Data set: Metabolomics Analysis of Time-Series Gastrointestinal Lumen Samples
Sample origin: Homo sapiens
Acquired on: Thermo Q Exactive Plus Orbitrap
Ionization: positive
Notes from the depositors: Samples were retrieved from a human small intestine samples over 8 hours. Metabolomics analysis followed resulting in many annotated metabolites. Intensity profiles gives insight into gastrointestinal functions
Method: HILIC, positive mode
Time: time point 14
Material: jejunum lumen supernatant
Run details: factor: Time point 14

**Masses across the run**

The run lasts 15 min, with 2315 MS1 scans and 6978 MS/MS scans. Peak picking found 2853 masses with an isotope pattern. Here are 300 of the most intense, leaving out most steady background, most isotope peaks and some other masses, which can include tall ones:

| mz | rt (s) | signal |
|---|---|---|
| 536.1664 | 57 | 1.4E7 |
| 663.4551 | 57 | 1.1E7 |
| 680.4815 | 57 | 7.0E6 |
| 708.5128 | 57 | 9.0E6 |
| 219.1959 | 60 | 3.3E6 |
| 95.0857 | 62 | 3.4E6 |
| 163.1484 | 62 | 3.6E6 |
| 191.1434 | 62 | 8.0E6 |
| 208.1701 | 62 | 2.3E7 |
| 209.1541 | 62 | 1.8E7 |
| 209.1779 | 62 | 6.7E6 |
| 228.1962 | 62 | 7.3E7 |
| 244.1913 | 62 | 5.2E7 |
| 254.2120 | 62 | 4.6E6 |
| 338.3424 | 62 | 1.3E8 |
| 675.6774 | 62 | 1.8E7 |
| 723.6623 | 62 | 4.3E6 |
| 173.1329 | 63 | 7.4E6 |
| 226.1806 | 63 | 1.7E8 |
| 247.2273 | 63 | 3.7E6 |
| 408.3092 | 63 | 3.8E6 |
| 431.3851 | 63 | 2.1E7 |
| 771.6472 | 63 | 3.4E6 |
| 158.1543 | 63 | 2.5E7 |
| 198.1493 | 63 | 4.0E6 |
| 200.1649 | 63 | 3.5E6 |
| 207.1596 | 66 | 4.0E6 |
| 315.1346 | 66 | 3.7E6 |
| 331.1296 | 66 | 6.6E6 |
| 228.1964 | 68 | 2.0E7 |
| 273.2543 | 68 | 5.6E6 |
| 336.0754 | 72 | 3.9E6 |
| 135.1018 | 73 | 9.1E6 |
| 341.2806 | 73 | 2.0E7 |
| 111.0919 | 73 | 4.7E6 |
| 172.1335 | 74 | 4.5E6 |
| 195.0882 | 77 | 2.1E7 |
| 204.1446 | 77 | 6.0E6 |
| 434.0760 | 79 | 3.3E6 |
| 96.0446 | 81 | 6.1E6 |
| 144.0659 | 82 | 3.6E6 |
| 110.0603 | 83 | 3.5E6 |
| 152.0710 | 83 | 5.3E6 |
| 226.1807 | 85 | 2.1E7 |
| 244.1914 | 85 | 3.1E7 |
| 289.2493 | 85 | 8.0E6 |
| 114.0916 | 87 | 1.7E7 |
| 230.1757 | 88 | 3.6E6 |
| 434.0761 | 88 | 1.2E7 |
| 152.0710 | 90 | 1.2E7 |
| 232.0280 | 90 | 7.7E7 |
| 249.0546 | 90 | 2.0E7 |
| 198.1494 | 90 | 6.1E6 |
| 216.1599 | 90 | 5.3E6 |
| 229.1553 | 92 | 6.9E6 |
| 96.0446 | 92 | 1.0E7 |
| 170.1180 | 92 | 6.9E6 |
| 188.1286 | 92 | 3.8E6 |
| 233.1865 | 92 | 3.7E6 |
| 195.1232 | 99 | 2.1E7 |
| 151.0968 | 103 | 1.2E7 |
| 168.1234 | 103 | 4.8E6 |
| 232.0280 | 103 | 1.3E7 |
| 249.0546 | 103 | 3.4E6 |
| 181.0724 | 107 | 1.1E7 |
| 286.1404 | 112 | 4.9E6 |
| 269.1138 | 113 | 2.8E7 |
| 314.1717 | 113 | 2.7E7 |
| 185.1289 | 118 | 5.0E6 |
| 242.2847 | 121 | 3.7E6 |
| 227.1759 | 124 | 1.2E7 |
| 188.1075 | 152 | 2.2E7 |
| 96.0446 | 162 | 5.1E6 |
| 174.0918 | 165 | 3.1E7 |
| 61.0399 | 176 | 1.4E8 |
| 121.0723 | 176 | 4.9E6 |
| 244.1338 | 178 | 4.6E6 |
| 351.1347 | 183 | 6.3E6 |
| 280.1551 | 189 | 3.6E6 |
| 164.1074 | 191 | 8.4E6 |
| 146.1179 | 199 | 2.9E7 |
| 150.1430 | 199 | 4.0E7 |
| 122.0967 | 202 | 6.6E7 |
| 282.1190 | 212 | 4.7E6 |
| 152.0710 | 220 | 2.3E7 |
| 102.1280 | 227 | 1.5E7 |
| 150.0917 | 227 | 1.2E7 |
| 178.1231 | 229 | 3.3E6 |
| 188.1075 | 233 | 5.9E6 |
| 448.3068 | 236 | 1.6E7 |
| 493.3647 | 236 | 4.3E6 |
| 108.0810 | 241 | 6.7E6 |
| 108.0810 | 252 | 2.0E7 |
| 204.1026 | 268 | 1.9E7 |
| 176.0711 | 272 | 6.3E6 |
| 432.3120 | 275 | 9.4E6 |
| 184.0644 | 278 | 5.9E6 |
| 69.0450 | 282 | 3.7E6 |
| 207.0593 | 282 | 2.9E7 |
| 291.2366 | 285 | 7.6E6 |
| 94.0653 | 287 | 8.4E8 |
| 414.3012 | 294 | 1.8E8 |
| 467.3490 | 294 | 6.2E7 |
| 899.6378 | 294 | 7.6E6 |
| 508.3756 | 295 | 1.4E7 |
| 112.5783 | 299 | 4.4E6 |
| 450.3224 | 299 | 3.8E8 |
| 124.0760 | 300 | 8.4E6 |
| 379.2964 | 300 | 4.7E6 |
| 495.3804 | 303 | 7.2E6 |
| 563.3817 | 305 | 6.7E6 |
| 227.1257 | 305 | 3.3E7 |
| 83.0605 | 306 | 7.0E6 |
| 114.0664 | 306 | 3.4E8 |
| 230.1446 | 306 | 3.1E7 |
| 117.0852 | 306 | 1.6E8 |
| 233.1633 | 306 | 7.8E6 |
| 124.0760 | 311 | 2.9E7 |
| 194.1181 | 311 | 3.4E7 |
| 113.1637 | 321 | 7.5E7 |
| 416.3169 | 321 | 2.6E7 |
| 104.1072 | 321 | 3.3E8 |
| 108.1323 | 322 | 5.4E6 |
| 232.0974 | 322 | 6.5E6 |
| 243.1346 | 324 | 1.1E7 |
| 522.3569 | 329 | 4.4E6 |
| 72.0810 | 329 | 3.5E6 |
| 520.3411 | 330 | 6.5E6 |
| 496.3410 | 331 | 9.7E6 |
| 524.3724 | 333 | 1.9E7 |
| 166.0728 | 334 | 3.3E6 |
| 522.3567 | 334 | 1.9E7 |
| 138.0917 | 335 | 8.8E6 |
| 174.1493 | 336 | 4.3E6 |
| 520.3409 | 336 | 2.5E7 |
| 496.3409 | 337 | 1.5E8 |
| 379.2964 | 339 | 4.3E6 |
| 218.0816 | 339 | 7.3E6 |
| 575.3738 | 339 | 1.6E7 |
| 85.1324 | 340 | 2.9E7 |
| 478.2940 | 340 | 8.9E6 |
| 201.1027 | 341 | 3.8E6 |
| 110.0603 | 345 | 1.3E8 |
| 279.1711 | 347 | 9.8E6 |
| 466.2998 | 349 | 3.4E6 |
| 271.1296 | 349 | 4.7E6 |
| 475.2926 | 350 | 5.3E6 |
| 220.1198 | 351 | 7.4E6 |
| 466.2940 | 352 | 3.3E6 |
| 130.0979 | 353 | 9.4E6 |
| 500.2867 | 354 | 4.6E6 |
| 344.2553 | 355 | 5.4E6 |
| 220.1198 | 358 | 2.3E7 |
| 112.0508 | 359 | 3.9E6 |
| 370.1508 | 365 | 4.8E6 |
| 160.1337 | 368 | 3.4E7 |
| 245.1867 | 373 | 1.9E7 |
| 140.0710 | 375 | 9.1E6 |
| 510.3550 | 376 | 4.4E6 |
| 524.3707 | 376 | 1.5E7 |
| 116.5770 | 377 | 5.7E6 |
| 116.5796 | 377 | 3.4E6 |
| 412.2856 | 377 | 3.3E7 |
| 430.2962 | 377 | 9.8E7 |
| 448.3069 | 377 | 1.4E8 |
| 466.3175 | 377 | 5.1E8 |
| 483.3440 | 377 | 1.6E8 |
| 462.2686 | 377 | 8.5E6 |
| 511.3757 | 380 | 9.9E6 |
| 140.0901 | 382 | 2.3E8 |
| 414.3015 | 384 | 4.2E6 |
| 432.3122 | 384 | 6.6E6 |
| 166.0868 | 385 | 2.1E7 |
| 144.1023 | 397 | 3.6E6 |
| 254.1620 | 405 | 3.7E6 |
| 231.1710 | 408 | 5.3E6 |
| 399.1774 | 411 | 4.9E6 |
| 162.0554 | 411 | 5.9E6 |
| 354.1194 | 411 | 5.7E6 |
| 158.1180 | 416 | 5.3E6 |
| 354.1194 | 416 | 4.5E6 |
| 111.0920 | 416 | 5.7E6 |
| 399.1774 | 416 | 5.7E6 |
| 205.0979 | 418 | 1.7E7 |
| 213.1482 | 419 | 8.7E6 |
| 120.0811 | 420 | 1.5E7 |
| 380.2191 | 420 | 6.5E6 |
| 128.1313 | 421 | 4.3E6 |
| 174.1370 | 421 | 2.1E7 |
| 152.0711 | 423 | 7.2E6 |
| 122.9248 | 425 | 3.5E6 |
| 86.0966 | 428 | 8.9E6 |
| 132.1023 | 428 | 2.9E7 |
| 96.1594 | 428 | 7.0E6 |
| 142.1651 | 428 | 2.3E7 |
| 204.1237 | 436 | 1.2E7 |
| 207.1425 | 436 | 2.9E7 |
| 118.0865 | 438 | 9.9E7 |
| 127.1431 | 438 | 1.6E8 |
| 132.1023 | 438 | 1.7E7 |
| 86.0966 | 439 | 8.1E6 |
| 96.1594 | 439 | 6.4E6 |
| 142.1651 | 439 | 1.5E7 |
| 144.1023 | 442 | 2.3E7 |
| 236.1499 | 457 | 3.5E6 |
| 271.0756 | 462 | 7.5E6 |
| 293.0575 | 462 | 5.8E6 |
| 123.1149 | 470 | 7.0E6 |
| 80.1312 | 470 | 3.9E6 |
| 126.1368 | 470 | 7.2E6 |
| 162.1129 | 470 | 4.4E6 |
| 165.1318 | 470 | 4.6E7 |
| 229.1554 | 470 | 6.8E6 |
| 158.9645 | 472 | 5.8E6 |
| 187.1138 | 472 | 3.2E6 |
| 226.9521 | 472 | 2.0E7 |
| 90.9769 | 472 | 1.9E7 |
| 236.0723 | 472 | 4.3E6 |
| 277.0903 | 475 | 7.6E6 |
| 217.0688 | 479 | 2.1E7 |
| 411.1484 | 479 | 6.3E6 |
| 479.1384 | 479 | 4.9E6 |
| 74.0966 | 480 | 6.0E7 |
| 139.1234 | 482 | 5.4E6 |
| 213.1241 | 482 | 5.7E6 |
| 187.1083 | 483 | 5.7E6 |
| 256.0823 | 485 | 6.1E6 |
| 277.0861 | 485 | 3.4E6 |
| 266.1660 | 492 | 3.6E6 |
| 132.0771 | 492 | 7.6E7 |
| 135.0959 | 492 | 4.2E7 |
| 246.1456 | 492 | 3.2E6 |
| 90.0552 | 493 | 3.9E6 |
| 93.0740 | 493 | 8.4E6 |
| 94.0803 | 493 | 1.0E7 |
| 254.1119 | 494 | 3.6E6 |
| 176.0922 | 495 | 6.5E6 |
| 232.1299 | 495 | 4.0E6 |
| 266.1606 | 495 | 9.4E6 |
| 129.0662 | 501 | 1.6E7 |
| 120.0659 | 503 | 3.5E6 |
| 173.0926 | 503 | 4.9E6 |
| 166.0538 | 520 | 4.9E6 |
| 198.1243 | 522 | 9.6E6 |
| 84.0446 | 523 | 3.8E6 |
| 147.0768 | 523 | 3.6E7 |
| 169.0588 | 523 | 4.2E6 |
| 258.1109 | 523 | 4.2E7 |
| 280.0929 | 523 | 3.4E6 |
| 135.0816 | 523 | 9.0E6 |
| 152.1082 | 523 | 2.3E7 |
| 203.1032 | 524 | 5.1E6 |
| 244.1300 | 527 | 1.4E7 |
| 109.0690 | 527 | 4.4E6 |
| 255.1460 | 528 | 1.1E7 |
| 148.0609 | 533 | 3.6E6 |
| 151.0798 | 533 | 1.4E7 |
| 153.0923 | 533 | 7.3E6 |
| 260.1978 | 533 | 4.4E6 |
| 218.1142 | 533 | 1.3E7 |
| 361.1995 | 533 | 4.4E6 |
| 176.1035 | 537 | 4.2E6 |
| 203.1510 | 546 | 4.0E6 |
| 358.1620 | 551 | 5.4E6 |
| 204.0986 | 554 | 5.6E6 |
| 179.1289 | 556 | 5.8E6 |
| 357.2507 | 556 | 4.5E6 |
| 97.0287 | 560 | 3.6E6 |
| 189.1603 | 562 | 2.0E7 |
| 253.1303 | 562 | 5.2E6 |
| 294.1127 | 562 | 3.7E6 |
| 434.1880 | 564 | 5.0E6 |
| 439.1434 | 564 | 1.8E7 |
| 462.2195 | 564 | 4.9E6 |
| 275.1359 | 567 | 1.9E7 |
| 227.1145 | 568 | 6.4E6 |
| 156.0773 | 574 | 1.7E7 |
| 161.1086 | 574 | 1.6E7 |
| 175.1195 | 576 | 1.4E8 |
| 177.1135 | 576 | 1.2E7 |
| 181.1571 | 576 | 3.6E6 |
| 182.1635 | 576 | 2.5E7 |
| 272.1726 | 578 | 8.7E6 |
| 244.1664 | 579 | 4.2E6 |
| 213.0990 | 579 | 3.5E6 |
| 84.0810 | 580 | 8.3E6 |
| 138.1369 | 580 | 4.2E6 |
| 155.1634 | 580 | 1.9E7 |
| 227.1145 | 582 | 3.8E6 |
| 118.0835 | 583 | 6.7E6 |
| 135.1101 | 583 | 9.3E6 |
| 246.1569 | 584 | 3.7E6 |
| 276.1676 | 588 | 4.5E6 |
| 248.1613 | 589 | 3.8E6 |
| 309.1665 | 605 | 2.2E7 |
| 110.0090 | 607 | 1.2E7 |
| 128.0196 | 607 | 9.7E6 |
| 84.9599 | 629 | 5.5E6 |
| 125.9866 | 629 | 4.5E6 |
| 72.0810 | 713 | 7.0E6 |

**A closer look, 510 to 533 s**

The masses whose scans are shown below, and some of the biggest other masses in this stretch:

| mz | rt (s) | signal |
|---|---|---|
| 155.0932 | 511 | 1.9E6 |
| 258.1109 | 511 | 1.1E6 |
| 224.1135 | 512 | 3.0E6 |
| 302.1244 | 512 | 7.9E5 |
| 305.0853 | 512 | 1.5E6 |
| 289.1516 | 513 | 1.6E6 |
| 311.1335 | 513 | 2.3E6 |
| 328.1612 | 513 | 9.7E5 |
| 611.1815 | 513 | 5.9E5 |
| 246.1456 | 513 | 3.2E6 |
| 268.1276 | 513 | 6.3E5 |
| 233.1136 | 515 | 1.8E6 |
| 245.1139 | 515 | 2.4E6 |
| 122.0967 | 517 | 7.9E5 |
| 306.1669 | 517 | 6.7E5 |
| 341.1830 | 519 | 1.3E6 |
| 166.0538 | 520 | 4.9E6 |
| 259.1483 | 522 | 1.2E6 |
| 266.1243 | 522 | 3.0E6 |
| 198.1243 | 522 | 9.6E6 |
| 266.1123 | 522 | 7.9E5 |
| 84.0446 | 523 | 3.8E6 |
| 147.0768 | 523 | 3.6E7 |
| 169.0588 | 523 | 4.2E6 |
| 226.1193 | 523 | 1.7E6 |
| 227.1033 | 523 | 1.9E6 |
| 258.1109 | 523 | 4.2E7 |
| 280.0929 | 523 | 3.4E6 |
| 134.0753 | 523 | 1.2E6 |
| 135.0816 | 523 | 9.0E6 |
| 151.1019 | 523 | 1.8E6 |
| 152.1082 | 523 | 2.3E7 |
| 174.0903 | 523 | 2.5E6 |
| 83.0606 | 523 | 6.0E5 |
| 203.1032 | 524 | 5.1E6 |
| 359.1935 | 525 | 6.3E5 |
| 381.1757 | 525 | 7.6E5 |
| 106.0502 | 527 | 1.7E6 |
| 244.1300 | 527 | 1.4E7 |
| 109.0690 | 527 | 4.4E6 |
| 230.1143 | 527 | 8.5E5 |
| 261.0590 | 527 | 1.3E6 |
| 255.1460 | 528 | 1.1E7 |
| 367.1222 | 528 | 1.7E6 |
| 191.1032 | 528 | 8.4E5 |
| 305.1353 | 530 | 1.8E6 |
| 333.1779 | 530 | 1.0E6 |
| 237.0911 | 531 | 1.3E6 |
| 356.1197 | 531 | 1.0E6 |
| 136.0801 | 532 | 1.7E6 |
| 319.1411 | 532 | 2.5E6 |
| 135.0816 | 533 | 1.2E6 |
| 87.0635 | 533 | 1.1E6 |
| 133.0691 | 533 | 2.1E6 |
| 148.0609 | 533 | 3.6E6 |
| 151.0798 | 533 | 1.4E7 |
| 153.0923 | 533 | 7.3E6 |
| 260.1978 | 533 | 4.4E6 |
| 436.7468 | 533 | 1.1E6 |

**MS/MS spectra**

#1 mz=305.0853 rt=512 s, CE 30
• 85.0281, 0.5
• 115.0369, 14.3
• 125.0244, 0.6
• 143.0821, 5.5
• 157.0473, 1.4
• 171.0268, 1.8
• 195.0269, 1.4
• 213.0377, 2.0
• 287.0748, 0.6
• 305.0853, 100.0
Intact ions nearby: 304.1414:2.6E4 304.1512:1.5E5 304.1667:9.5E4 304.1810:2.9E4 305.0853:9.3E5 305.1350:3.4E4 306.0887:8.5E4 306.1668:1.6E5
Likely formula C10H18O9 ([M+Na]+, ion C10H18NaO9+). Estimated probability 0.98.
Peak formulas, by exact mass:
  305.0853: C10H18NaO9+ precursor
  287.0748: C10H16NaO8+
  213.0377: C7H10NaO6+
  171.0268: C5H8NaO5+
  157.0473: C5H10NaO4+
  115.0369: C3H8NaO3+

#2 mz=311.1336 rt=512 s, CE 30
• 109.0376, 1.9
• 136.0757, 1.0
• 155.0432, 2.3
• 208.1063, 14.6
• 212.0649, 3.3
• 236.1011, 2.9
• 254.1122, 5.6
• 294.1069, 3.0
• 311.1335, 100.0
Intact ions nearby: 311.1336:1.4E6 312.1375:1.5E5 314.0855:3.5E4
Likely formula C11H20N4O5 ([M+Na]+, ion C11H20N4NaO5+). Estimated probability 1.00.
Peak formulas, by exact mass:
  311.1335: C11H20N4NaO5+ precursor
  294.1069: C11H17N3NaO5+
  254.1122: C9H17N3NaO4+
  236.1011: C9H15N3NaO3+
  212.0649: C6H11N3NaO4+
  208.1063: C8H15N3NaO2+
  155.0432: C4H8N2NaO3+
  136.0757: C8H10NO+
  109.0376: C3H6N2NaO+
Ranked candidates for C11H20N4O5 [M+Na]+:
  Val-Asn-Gly, CC(C)C(N)C(=O)NC(CC(N)=O)C(=O)NCC(=O)O 0.35
  not listed 0.65

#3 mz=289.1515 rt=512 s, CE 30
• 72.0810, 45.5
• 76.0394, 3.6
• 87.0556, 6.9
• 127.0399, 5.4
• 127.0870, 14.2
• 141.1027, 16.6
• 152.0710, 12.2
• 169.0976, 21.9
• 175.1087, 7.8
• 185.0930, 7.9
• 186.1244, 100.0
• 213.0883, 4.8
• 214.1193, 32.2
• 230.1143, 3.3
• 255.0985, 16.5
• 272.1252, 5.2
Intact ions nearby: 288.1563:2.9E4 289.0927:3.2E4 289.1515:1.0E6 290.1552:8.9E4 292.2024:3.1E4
Elutes with scan 2, and the two masses fit one molecule, C11H20N4O5, as [M+Na]+ there and [M+H]+ here. That would make the ion C11H21N4O5+.
Peak formulas, by exact mass:
  272.1252: C11H18N3O5+
  214.1193: C9H16N3O3+
  213.0883: C9H13N2O4+
  186.1244: C8H16N3O2+
  185.0930: C8H13N2O3+
  175.1087: C7H15N2O3+
  169.0976: C8H13N2O2+
  152.0710: C8H10NO2+
  141.1027: C7H13N2O+
  127.0870: C6H11N2O+
  127.0399: C6H7O3+
  87.0556: C3H7N2O+
  72.0810: C4H10N+
Ranked candidates for C11H20N4O5 [M+H]+:
  Asn-Val-Gly, CC(C)C(NC(=O)C(N)CC(N)=O)C(=O)NCC(=O)O 0.18
  not listed 0.82

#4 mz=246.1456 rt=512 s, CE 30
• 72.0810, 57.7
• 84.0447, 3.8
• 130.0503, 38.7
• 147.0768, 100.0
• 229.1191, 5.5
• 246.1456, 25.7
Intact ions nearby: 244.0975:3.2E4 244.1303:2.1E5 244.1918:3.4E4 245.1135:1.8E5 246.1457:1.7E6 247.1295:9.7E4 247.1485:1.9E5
[M+H]+ of C10H19N3O4; a weak lead is H-Val-Gln-OH, CC(C)C(N)C(=O)NC(CCC(N)=O)C(=O)O or something close to it. Estimated probability 0.65.
Peak formulas, by exact mass:
  246.1456: C10H20N3O4+ precursor
  229.1191: C10H17N2O4+
  147.0768: C5H11N2O3+
  130.0503: C5H8NO3+
  72.0810: C4H10N+

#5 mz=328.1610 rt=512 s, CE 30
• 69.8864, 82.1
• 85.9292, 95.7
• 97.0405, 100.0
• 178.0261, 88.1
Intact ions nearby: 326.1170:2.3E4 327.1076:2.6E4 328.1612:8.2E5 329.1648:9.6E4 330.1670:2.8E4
Tentative composition C11H23N5NaO5+. This ion alone may not settle the call. Estimated probability 0.71.
Peak formulas, by exact mass:
  97.0405: C4H5N2O+

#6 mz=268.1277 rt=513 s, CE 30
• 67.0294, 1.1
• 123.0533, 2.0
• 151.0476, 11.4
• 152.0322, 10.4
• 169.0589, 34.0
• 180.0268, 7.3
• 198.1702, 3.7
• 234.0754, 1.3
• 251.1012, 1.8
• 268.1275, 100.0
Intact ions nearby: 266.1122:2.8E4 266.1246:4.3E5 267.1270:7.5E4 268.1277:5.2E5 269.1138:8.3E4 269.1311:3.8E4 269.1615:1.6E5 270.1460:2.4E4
Comes out with scan 4, and together they fit one molecule, C10H19N3O4, as [M+H]+ there and [M+Na]+ here. So this ion is probably C10H19N3NaO4+.
Peak formulas, by exact mass:
  268.1275: C10H19N3NaO4+ precursor
  251.1012: C10H16N2NaO4+
  180.0268: C6H7NNaO4+
  169.0589: C5H10N2NaO3+
  152.0322: C5H7NNaO3+
  151.0476: C5H8N2NaO2+
  123.0533: C4H8N2NaO+
Ranked candidates for C10H19N3O4 [M+Na]+:
  H-Val-Gln-OH, CC(C)C(N)C(=O)NC(CCC(N)=O)C(=O)O 0.29
  Glutaminyl-Valine, CC(C)C(NC(=O)C(N)CCC(N)=O)C(=O)O 0.06
  not listed 0.65

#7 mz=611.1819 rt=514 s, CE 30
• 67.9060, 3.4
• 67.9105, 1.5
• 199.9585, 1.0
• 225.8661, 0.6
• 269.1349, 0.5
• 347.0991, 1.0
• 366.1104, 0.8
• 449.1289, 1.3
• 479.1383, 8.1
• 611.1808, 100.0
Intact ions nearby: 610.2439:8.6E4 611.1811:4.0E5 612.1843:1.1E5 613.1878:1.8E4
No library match. No formula scored well. Losses from the precursor: C5H8O4 to 479.1383, C6H10O5 to 449.1289.

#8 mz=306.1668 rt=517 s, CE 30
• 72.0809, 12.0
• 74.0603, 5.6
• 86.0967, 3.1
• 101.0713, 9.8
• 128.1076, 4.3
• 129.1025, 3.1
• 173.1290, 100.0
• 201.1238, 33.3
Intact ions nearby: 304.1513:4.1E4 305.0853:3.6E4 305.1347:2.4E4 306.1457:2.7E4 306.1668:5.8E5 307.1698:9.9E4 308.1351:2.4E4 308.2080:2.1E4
Likely formula C12H23N3O6 ([M+H]+, ion C12H24N3O6+). Estimated probability 1.00.
Peak formulas, by exact mass:
  201.1238: C9H17N2O3+
  173.1290: C8H17N2O2+
  128.1076: C7H14NO+
  101.0713: C4H9N2O+
  74.0603: C3H8NO+
  72.0809: C4H10N+
Ranked candidates for C12H23N3O6 [M+H]+:
  Thr-Val-Ser, CC(C)C(NC(=O)C(N)C(C)O)C(=O)NC(CO)C(=O)O 0.49
  not listed 0.51

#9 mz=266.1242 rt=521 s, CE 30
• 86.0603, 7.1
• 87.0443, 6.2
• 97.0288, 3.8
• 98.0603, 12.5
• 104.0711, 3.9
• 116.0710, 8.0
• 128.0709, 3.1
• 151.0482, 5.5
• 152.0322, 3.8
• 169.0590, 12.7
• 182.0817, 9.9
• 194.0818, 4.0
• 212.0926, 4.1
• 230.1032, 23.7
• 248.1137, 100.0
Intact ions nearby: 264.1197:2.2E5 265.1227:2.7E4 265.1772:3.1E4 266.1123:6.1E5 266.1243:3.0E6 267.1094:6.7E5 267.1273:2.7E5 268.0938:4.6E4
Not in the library, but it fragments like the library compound (O=CC(NCC(O)CO)C(O)C(O)C(O)CO) offset by +12.0000 = +C. Ion C10H20NO7+, neutral C10H19NO7. The formula is firmer than the structure.
Peak formulas, by exact mass:
  248.1137: C10H18NO6+
  230.1032: C10H16NO5+
  212.0926: C10H14NO4+
  194.0818: C10H12NO3+
  182.0817: C9H12NO3+
  128.0709: C6H10NO2+
  116.0710: C5H10NO2+
  104.0711: C4H10NO2+
  98.0603: C5H8NO+
  97.0288: C5H5O2+
  86.0603: C4H8NO+

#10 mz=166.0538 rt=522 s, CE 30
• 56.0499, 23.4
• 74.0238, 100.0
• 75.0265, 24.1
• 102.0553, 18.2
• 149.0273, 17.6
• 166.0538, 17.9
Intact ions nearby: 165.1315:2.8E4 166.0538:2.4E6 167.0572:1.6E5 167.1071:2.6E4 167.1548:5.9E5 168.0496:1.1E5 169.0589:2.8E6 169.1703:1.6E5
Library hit: Methionine sulfoxide; C5H11NO3S; [M+H]+; CS(=O)CCC(N)C(=O)O.
Peak formulas, by exact mass:
  166.0538: C5H12NO3S+ precursor
  149.0273: C5H9O3S+
  102.0553: C4H8NO2+
  74.0238: C2H4NO2+
  56.0499: C3H6N+

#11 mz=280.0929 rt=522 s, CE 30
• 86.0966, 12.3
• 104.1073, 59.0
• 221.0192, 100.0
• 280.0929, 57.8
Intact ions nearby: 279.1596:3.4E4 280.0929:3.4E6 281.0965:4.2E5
Best structure, with high confidence: Glycero-3-phosphocholine, C[N+](C)(C)CCOP(=O)([O-])OCC(O)CO (C8H20NO6P, [M+Na]+). Estimated probability 0.98.
Peak formulas, by exact mass:
  280.0929: C8H20NNaO6P+ precursor
  221.0192: C5H11NaO6P+
  104.1073: C5H14NO+ choline
  86.0966: C5H12N+
Ranked candidates for C8H20NO6P [M+Na]+:
  Glycero-3-phosphocholine, C[N+](C)(C)CCOP(=O)([O-])OCC(O)CO 0.98
  not listed 0.02

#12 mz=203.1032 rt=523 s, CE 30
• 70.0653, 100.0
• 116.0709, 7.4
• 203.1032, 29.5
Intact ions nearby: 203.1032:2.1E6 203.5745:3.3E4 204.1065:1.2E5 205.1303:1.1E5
Likely formula C8H14N2O4 ([M+H]+, ion C8H15N2O4+). Estimated probability 1.00.
Peak formulas, by exact mass:
  203.1032: C8H15N2O4+ precursor
  116.0709: C5H10NO2+
  70.0653: C4H8N+

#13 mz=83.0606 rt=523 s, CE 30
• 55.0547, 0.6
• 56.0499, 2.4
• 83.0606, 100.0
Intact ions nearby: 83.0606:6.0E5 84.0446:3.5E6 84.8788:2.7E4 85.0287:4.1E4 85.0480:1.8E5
Composition C4H7N2+; not identified further. Possibly formed in the source. Estimated probability 1.00.
Peak formulas, by exact mass:
  83.0606: C4H7N2+ precursor
  56.0499: C3H6N+

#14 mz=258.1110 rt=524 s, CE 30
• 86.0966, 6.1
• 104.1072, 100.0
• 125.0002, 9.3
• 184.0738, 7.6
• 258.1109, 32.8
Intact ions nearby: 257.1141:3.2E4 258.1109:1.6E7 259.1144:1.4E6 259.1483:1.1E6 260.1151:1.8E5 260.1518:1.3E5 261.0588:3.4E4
Appears at about the same time as scan 11, and together they fit one molecule, C8H20NO6P, as [M+Na]+ there and [M+H]+ here. From this scan alone: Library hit: Glycero-3-phosphocholine; C8H21NO6P; [M]+; C[N+](C)(C)CCOP(=O)(O)OCC(O)CO.
Peak formulas, by exact mass:
  258.1109: C8H21NO6P+ precursor
  184.0738: C5H15NO4P+
  125.0002: C2H6O4P+
  104.1072: C5H14NO+
  86.0966: C5H12N+

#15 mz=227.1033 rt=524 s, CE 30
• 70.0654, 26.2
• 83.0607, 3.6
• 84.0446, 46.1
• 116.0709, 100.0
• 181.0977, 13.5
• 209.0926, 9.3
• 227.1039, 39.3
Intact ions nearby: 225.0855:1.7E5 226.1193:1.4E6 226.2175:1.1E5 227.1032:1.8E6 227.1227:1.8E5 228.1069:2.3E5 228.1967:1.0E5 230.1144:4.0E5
Neutral formula C10H14N2O4 ([M+H]+); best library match PyroGlu-Pro, SMILES O=C1CCC(C(=O)N2CCCC2C(=O)O)N1.
Peak formulas, by exact mass:
  227.1039: C10H15N2O4+ precursor
  209.0926: C10H13N2O3+
  181.0977: C9H13N2O2+
  116.0709: C5H10NO2+
  84.0446: C4H6NO+
  70.0654: C4H8N+ pyrrolinium (proline/pyrrolidine immonium)

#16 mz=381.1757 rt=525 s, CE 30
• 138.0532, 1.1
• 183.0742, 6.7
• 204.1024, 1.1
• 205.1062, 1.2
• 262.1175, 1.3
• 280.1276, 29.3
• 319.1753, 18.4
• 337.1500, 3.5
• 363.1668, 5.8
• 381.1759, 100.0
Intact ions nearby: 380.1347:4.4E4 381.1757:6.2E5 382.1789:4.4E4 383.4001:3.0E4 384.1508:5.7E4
Likely formula C15H26N4O6 ([M+Na]+, ion C15H26N4NaO6+). Estimated probability 0.99.
Peak formulas, by exact mass:
  381.1759: C15H26N4NaO6+ precursor
  337.1500: C13H22N4NaO5+
  319.1753: C14H24N4NaO3+
  280.1276: C11H19N3NaO4+
  262.1175: C11H17N3NaO3+
  183.0742: C6H12N2NaO3+
Ranked candidates for C15H26N4O6 [M+Na]+:
  CC(N)C(=O)NC(C)C(=O)N1CCCC1C(=O)NC(C(=O)O)C(C)O (in silico) 0.16
  not listed 0.84

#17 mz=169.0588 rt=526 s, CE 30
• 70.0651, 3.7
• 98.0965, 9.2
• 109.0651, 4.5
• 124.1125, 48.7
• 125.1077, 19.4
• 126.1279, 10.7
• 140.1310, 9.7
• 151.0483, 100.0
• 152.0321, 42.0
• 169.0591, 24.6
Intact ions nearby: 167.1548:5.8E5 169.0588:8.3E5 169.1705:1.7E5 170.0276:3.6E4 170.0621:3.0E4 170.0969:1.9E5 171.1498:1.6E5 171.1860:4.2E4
Appears at about the same time as scan 9, which has this ion among its fragments, so it may be a piece broken off in the ion source. Without that clue: [M+Na]+ of C5H10N2O3, probably Glutamine, NC(=O)CCC(N)C(=O)O. Estimated probability 0.86.
Peak formulas, by exact mass:
  169.0591: C5H10N2NaO3+ precursor
  152.0321: C5H7NNaO3+
  151.0483: C5H8N2NaO2+
Ranked candidates for C5H10N2O3 [M+Na]+:
  Glutamine, NC(=O)CCC(N)C(=O)O 0.86
  Isoglutamine, NC(=O)C(N)CCC(=O)O 0.03
  not listed 0.11

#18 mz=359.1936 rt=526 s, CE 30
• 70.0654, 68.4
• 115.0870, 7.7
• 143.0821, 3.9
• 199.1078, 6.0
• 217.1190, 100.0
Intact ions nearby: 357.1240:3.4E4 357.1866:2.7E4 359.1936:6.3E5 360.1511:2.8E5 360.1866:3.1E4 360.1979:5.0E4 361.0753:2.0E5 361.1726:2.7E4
Elutes with scan 16, and together they fit one molecule, C15H26N4O6, as [M+Na]+ there and [M+H]+ here. That would make the ion C15H27N4O6+.
Peak formulas, by exact mass:
  217.1190: C9H17N2O4+
  199.1078: C9H15N2O3+
  115.0870: C5H11N2O+
  70.0654: C4H8N+
Ranked candidates for C15H26N4O6 [M+H]+:
  CC(N)C(=O)NC(C)C(=O)N1CCCC1C(=O)NC(C(=O)O)C(C)O (in silico) 0.20
  not listed 0.80

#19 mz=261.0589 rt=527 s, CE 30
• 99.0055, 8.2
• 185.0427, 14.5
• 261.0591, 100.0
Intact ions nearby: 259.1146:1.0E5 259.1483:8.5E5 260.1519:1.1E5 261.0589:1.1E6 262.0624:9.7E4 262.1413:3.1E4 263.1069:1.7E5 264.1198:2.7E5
Composition C8H14NaO8+; not identified further. Estimated probability 0.97.
Peak formulas, by exact mass:
  261.0591: C8H14NaO8+ precursor
  185.0427: C6H10NaO5+
  99.0055: C2H4NaO3+

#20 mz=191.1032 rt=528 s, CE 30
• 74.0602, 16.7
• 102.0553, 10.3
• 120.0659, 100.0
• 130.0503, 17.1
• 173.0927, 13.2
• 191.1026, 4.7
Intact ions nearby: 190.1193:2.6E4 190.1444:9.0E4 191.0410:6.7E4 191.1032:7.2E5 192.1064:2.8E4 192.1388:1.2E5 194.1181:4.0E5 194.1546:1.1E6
[M+H]+ of C7H14N2O4; a weak lead is alanyl-threonine, CC(N)C(=O)NC(C(=O)O)C(C)O or something close to it. Estimated probability 0.53.
Peak formulas, by exact mass:
  191.1026: C7H15N2O4+ precursor
  173.0927: C7H13N2O3+
  130.0503: C5H8NO3+
  120.0659: C4H10NO3+
  102.0553: C4H8NO2+
  74.0602: C3H8NO+

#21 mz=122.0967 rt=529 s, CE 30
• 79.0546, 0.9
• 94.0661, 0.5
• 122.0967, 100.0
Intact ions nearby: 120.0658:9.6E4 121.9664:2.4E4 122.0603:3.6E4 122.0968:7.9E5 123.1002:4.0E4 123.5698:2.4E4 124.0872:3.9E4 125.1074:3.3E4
Likely formula C8H11N ([M+H]+, ion C8H12N+). This scan alone may not settle the call. Estimated probability 0.71.
Peak formulas, by exact mass:
  122.0967: C8H12N+ precursor
  94.0661: C6H8N+
  79.0546: C6H7+
Ranked candidates for C8H11N [M+H]+:
  N-ethylaniline, CCNc1ccccc1 0.24
  2-Ethylaniline, CCc1ccccc1N 0.06
  not listed 0.70

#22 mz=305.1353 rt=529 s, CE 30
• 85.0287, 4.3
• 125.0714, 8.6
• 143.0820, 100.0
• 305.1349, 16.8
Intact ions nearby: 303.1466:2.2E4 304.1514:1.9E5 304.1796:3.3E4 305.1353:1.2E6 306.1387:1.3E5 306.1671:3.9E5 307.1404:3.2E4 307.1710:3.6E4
Likely formula C12H20N2O7 ([M+H]+, ion C12H21N2O7+). Estimated probability 0.99.
Peak formulas, by exact mass:
  305.1349: C12H21N2O7+ precursor
  143.0820: C6H11N2O2+
  125.0714: C6H9N2O+
  85.0287: C4H5O2+

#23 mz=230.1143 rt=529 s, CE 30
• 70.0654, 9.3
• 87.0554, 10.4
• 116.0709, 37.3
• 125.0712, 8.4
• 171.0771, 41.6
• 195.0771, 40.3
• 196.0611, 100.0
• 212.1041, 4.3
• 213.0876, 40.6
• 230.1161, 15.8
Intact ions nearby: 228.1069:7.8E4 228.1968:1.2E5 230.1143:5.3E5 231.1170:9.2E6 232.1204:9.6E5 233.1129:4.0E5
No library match. No formula scored well. Losses from the precursor: NH3 to 213.0876, H2O + NH3 to 195.0771. Low-mass fragments fit 171.0771 C7H11N2O3+, 125.0712 C6H9N2O+, 116.0709 C5H10NO2+, 87.0554 C3H7N2O+, 70.0654 C4H8N+.

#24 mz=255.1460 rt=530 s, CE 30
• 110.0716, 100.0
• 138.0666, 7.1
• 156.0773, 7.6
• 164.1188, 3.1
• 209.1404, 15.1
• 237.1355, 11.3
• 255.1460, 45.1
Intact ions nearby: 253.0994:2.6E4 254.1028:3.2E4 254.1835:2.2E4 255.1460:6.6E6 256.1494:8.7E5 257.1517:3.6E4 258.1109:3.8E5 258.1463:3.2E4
Level 3: C11H18N4O3 | [M+H]+ | histidyl-dl-valine or isomer | CC(C)C(NC(=O)C(N)Cc1c[nH]cn1)C(=O)O.
Peak formulas, by exact mass:
  255.1460: C11H19N4O3+ precursor
  237.1355: C11H17N4O2+
  209.1404: C10H17N4O+
  164.1188: C9H14N3+
  156.0773: C6H10N3O2+
  138.0666: C6H8N3O+
  110.0716: C5H8N3+

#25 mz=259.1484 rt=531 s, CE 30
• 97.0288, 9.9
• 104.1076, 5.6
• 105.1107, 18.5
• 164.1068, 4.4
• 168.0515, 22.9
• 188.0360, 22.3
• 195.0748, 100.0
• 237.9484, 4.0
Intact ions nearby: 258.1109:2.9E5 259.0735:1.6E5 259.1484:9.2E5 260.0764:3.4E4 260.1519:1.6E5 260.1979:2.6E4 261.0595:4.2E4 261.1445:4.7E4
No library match. No formula scored well. Low-mass fragments fit 104.1076 C5H14NO+, 97.0288 C5H5O2+.

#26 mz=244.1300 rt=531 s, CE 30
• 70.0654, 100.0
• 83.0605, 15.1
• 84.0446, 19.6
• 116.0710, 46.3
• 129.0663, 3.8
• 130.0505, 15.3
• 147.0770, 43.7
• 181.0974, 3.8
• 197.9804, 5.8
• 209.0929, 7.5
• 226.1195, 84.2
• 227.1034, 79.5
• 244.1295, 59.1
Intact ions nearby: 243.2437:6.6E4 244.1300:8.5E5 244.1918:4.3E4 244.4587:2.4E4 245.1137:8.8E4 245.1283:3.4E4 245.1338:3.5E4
[M+H]+ of C10H17N3O4; a weak lead is glutaminylproline, NC(=O)CCC(N)C(=O)N1CCCC1C(=O)O or something close to it. Estimated probability 0.60. Likely class: Carboxylic acids and derivatives.
Peak formulas, by exact mass:
  244.1295: C10H18N3O4+ precursor
  227.1034: C10H15N2O4+
  226.1195: C10H16N3O3+
  209.0929: C10H13N2O3+
  147.0770: C5H11N2O3+
  130.0505: C5H8NO3+
  116.0710: C5H10NO2+
  84.0446: C4H6NO+
  83.0605: C4H7N2+
  70.0654: C4H8N+

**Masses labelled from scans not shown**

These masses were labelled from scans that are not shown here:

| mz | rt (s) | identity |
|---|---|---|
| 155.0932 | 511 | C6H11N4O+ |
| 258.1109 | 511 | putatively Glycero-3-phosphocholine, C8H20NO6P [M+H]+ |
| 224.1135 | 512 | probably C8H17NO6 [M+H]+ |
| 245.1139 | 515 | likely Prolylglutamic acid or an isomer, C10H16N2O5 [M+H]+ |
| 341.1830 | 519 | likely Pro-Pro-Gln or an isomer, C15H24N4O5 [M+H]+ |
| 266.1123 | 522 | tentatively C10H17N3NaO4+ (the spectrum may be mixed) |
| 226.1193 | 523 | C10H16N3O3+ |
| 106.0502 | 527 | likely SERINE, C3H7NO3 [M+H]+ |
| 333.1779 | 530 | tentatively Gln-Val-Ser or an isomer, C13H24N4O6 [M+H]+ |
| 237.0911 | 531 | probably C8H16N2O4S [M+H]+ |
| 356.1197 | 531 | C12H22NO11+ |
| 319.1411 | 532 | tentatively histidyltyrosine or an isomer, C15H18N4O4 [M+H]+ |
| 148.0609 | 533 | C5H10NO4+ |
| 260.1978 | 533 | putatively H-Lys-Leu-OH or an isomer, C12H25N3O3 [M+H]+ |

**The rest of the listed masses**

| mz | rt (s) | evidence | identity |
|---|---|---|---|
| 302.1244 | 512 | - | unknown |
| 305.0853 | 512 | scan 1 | probably C10H18O9 [M+Na]+ |
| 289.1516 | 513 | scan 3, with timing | probably [M+H]+ of the molecule that gives 311.1335 (C11H20N4O5) |
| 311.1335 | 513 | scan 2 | probably C11H20N4O5 [M+Na]+ |
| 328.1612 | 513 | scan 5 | tentatively C11H23N5NaO5+ |
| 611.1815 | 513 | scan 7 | unknown |
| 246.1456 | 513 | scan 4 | tentatively H-Val-Gln-OH or an isomer, C10H19N3O4 [M+H]+ |
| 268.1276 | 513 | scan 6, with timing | probably [M+Na]+ of the molecule that gives 246.1456 (tentatively H-Val-Gln-OH or an isomer) |
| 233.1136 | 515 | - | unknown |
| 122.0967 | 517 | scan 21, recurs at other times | probably C8H11N [M+H]+ (perhaps background, or a peak's tail) |
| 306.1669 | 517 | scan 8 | probably C12H23N3O6 [M+H]+ |
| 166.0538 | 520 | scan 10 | putatively Methionine sulfoxide, C5H11NO3S [M+H]+ |
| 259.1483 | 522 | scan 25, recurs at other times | unknown (perhaps background, or a peak's tail) |
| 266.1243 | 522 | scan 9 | C10H20NO7+ |
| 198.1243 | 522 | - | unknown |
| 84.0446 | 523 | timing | probably an in-source fragment of the molecule that gives 227.1033 (putatively PyroGlu-Pro) |
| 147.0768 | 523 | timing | probably [M+H]+ of the molecule that gives 169.0588 (likely Glutamine) |
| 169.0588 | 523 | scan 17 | likely Glutamine, C5H10N2O3 [M+Na]+ |
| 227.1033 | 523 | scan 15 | putatively PyroGlu-Pro, C10H14N2O4 [M+H]+ |
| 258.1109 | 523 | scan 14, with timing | putatively Glycero-3-phosphocholine, C8H21NO6P [M]+, though it may just be [M+H]+ of the molecule that gives 280.0929 (Glycero-3-phosphocholine) |
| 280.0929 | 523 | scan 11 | Glycero-3-phosphocholine, C8H20NO6P [M+Na]+ |
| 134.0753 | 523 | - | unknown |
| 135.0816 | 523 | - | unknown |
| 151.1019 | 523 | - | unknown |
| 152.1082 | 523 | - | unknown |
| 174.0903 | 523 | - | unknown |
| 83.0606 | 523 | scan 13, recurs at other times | C4H7N2+ (perhaps background, or a peak's tail) |
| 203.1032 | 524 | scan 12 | probably C8H14N2O4 [M+H]+ |
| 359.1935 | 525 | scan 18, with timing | probably [M+H]+ of the molecule that gives 381.1757 (C15H26N4O6) |
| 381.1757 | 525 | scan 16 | probably C15H26N4O6 [M+Na]+ |
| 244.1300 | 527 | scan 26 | tentatively glutaminylproline or an isomer, C10H17N3O4 [M+H]+ |
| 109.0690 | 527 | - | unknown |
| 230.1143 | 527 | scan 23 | unknown |
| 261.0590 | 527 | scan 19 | C8H14NaO8+ |
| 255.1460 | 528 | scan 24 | tentatively histidyl-dl-valine or an isomer, C11H18N4O3 [M+H]+ |
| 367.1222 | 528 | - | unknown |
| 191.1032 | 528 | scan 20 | tentatively alanyl-threonine or an isomer, C7H14N2O4 [M+H]+ |
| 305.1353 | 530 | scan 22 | probably C12H20N2O7 [M+H]+ |
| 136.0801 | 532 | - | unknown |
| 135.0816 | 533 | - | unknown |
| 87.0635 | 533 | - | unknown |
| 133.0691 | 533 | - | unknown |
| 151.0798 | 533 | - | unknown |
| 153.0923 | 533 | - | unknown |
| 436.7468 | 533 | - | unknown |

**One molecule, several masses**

- At 513 s, 2 masses probably come from one molecule, C11H20N4O5: 311.1335 [M+Na]+ and 289.1516 [M+H]+.
- At 513 s, 2 masses probably come from one molecule, tentatively H-Val-Gln-OH or an isomer (C10H19N3O4): 246.1456 [M+H]+ and 268.1276 [M+Na]+.
- At 523 s, 2 masses probably come from one molecule, likely Glutamine (C5H10N2O3): 169.0588 [M+Na]+ and 147.0768 [M+H]+.
- At 523 s, 2 masses probably come from one molecule, putatively PyroGlu-Pro (C10H14N2O4): 227.1033 [M+H]+ and 84.0446 fragment.
- At 525 s, 2 masses probably come from one molecule, C15H26N4O6: 381.1757 [M+Na]+ and 359.1935 [M+H]+.